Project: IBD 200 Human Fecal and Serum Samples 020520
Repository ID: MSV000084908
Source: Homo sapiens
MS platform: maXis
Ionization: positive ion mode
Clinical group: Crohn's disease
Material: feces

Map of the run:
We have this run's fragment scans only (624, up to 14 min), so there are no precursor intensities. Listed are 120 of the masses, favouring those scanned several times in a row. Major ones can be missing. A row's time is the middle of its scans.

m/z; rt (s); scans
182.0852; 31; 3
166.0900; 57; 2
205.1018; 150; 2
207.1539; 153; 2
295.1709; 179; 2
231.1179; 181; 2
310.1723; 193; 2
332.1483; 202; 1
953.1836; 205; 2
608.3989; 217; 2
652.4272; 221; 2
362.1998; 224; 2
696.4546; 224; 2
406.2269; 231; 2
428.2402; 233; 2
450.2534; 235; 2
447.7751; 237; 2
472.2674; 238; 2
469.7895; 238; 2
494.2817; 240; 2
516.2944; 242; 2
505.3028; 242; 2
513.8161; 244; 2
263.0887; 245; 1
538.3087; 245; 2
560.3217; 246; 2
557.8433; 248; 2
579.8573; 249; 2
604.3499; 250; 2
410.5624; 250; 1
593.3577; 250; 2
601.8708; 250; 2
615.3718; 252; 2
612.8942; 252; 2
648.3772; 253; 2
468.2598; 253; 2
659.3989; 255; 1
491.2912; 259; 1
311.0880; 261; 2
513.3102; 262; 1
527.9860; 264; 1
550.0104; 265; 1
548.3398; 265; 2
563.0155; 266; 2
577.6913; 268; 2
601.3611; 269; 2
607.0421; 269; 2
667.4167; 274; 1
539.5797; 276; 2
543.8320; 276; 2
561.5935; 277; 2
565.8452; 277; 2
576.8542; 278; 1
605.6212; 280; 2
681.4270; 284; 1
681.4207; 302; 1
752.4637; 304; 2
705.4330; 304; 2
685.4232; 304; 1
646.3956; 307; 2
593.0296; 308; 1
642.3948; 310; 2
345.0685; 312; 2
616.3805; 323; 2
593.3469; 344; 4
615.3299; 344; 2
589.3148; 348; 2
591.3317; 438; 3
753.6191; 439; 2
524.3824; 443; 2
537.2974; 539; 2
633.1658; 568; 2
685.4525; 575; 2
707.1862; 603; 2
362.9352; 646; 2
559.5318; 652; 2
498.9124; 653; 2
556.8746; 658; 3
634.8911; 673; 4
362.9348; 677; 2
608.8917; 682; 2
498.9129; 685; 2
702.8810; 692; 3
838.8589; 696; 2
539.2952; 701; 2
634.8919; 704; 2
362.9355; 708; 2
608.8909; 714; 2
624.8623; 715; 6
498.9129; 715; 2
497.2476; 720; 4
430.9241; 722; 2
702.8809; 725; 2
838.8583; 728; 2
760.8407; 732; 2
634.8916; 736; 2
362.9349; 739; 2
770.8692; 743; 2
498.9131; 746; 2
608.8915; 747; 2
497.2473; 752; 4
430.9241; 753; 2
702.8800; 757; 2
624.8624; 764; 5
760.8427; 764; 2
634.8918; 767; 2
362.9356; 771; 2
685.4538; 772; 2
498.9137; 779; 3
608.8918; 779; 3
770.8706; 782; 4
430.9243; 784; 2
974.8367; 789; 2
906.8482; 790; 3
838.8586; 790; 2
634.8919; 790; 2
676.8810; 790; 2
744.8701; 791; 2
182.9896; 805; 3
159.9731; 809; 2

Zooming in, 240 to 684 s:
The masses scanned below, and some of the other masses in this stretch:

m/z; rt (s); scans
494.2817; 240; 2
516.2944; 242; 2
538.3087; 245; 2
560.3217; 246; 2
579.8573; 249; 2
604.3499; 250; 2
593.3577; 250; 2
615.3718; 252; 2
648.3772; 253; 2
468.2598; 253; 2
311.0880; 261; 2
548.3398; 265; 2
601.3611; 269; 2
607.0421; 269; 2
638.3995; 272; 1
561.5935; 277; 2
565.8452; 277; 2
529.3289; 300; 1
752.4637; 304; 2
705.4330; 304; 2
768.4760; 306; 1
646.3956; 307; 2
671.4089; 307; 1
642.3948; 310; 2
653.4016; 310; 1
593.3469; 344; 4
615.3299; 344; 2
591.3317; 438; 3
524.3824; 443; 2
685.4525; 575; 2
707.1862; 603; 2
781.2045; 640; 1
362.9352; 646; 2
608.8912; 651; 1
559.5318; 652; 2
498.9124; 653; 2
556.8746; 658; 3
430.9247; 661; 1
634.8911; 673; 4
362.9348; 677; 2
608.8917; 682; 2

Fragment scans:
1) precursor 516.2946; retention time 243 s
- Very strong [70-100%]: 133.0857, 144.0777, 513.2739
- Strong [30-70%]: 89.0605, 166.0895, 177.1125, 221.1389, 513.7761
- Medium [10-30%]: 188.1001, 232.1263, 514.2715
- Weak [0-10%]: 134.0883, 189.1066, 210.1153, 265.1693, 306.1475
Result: Ion formula probably C26H46NO7S+. A better scan would help confirm this. (p = 0.52).
Peaks:
- m/z 210.1153 C8H20NO3S+

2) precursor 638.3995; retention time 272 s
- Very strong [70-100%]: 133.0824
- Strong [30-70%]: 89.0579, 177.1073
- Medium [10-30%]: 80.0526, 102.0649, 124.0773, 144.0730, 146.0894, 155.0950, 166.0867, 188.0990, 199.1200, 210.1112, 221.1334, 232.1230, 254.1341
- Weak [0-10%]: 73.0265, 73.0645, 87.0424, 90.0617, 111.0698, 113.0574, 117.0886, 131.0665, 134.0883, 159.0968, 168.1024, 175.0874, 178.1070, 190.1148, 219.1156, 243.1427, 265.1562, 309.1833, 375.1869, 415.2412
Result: Ion formula probably C27H60NO15+. Much of the strong signal is not assigned to this ion.

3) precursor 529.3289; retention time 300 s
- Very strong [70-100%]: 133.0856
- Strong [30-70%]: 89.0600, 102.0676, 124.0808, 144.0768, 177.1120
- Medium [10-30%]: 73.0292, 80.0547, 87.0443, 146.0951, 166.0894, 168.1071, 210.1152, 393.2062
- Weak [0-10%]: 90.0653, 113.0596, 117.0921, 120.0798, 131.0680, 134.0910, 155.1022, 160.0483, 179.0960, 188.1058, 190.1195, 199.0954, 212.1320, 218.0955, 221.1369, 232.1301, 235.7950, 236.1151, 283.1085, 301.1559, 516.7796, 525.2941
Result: The ion is C24H49O12+. (p = 0.90).
Candidates, with the chance of each:
- 0.20 dodecaethylene glycol, OCCOCCOCCOCCOCCOCCOCCOCCOCCOCCOCCOCCO as [M+H-H2O]+
- 0.19 18-Crown-6, C1COCCOCCOCCOCCOCCO1 as [2M+H]+
- 0.04 C=COCCOCCOCCOCCOCCOCCOCCOCCOCCOCCOCCO as [M+H]+
- 0.57 none of these
Peaks:
- m/z 73.0292 C3H5O2+
- m/z 87.0443 C4H7O2+
- m/z 89.0600 C4H9O2+
- m/z 113.0596 C6H9O2+
- m/z 117.0921 C6H13O2+
- m/z 199.0954 C10H15O4+

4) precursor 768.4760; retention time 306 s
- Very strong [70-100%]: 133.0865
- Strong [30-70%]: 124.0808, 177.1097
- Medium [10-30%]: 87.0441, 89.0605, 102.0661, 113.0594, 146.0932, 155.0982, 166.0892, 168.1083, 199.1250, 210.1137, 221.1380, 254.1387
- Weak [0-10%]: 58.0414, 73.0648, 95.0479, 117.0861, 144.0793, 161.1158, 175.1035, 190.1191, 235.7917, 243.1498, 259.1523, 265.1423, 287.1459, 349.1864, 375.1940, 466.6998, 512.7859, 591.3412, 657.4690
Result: Tentatively HO-PEG17-OH, OCCOCCOCCOCCOCCOCCOCCOCCOCCOCCOCCOCCOCCOCCOCCOCCOCCO or a related isomer (C34H70O18, [M+H]+). The selected precursor is its M+1 isotope peak. (p = 0.51)

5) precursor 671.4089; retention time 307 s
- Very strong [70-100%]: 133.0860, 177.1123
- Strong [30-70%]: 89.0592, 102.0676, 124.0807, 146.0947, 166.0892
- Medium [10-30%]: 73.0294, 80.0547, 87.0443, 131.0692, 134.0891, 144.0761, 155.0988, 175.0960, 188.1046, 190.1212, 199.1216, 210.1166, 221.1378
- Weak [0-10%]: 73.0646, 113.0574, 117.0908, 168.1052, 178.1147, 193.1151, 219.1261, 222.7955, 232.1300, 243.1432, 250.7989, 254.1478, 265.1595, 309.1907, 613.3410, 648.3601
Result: Ion formula probably C35H55N6O7+. This spectrum alone may not be enough to confirm it. (p = 0.64).
Candidates for C35H54N6O7 [M+H]+, with the chance of each:
- 0.13 CC(C)CC(NC(=O)C(Cc1ccccc1)NC(=O)C1CCCN1C(=O)C1CCCN1C(=O)C(NC(=O)C(N)C(C)C)C(C)C)C(=O)O
- 0.87 none of these
Peaks:
- m/z 73.0294 C3H5O2+
- m/z 73.0646 C4H9O+
- m/z 87.0443 C4H7O2+
- m/z 117.0908 C6H13O2+
- m/z 199.1216 C13H15N2+
- m/z 232.1300 C9H18N3O4+
- m/z 613.3410 C31H45N6O7+ loss of C4H10

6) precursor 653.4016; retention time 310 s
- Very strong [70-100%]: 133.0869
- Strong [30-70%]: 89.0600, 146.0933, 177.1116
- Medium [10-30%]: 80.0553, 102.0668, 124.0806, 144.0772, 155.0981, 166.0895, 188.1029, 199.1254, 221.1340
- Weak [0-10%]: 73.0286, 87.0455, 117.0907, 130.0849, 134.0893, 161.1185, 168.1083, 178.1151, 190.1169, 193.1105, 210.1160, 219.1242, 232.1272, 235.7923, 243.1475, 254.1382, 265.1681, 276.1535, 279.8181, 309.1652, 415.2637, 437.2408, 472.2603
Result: Ion formula probably C34H57N2O10+. This ion alone may not settle the call. (p = 0.59).
Peaks:
- m/z 73.0286 C3H5O2+
- m/z 87.0455 C4H7O2+
- m/z 117.0907 C6H13O2+
- m/z 130.0849 C6H12NO2+
- m/z 161.1185 C8H17O3+
- m/z 219.1242 C10H19O5+
- m/z 243.1475 C15H19N2O+
- m/z 254.1382 C13H20NO4+
- m/z 265.1681 C18H21N2+

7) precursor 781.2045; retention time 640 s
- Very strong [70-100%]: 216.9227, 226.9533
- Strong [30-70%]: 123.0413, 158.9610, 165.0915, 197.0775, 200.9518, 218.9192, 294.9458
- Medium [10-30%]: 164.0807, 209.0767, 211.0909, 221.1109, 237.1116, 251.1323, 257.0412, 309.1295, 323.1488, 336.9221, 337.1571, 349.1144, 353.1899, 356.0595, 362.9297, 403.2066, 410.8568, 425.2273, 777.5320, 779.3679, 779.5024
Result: Reads as siloxane background ion. A better scan would help confirm this. (p = 0.89)

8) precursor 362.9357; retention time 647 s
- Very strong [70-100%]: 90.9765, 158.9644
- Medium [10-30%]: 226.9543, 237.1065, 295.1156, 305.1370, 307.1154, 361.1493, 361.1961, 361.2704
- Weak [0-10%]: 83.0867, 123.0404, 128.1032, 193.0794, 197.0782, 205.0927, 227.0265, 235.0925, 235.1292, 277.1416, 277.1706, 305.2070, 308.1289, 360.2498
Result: Reads as inorganic or metal-containing ion. (p = 0.80)

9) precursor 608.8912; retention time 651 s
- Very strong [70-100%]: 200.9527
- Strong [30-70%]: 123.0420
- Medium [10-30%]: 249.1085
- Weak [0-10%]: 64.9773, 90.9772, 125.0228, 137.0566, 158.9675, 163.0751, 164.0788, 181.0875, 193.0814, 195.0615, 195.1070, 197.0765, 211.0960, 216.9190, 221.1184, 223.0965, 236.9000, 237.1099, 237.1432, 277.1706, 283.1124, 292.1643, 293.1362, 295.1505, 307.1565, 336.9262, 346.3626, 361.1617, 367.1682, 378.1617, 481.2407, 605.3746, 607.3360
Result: Reads as inorganic or metal-containing ion. A better scan would help confirm this. (p = 0.72)

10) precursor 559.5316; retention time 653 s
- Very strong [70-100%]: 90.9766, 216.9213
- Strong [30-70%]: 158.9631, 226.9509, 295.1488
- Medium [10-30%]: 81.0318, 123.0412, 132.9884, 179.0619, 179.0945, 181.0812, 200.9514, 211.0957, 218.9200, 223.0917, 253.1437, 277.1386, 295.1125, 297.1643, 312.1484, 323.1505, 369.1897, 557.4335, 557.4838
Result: Reads as inorganic or metal-containing ion. A better scan would help confirm this. (p = 0.71)

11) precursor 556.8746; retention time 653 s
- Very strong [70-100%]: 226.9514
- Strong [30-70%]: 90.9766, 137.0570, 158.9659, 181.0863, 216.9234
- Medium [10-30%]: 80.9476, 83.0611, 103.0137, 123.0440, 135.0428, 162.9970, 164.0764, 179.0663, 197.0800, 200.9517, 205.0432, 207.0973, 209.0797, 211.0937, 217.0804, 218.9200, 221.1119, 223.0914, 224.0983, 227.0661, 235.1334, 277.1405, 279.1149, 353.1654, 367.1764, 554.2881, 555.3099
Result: Reads as inorganic or metal-containing ion. A better scan would help confirm this. (p = 0.74)

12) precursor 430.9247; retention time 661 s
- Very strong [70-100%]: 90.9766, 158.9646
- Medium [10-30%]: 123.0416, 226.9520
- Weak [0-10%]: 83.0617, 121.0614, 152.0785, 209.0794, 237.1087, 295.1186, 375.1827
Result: Reads as inorganic or metal-containing ion. (p = 0.80)

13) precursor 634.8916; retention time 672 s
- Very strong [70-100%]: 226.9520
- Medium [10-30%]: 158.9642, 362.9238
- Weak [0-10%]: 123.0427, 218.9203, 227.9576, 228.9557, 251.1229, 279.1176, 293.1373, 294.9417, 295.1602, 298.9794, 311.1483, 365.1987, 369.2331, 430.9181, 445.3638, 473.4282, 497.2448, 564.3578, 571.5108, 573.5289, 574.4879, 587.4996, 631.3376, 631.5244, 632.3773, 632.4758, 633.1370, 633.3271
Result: Reads as inorganic or metal-containing ion. A better scan would help confirm this. (p = 0.72)

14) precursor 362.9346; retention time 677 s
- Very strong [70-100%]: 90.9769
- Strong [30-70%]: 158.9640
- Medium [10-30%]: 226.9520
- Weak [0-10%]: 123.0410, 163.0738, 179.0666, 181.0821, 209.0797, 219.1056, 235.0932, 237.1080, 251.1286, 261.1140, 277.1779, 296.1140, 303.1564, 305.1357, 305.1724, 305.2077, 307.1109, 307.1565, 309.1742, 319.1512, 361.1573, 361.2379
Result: Likely salt cluster ion: C2H9O10SNa6+. (p = 0.97)

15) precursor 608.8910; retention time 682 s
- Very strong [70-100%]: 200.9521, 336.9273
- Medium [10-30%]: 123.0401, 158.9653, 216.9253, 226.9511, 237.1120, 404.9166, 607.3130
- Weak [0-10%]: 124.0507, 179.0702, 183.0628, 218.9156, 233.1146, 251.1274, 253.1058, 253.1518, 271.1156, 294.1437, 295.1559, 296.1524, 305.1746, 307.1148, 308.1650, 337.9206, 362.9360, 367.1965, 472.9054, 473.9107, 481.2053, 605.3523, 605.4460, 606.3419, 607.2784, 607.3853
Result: Reads as inorganic or metal-containing ion. A better scan would help confirm this. (p = 0.71)

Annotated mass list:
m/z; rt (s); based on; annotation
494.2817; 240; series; probably an ethoxylated polymer, one of a series 44.026 Da apart in neutral mass
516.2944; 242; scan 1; tentatively C26H46NO7S+, in a PEG-type series, so probably a contaminant
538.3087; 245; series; probably an ethoxylated polymer, one of a series 44.026 Da apart in neutral mass
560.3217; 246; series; probably an ethoxylated polymer, one of a series 44.026 Da apart in neutral mass
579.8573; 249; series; probably an ethoxylated polymer, one of a series 44.026 Da apart in neutral mass
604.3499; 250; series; probably an ethoxylated polymer, one of a series 44.026 Da apart in neutral mass
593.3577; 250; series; probably an ethoxylated polymer, one of a series 44.026 Da apart in neutral mass
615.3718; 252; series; probably an ethoxylated polymer, one of a series 44.026 Da apart in neutral mass
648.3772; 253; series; probably an ethoxylated polymer, one of a series 44.026 Da apart in neutral mass
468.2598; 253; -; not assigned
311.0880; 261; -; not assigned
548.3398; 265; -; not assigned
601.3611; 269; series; probably an ethoxylated polymer, one of a series 44.026 Da apart in neutral mass
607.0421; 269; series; probably an ethoxylated polymer, one of a series 44.026 Da apart in neutral mass
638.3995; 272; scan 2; tentatively C27H60NO15+ (the spectrum may be mixed)
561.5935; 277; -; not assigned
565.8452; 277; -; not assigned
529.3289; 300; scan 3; C24H49O12+
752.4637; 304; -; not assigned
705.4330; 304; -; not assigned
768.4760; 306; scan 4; perhaps an isotope peak of C34H71O18+
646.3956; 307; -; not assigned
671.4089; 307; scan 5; tentatively C35H55N6O7+
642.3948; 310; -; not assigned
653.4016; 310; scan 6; tentatively C34H57N2O10+
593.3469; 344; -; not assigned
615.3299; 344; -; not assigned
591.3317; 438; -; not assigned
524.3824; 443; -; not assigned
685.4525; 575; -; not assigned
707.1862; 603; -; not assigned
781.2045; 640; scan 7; probably a siloxane background ion
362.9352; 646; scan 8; probably an inorganic or metal-containing ion
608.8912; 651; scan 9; probably an inorganic or metal-containing ion
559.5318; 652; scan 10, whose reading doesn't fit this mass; not assigned
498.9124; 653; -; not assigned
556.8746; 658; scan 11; probably an inorganic or metal-containing ion
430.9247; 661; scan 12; probably an inorganic or metal-containing ion
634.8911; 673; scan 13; probably an inorganic or metal-containing ion
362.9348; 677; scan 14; probably a salt cluster ion
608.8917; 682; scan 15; probably an inorganic or metal-containing ion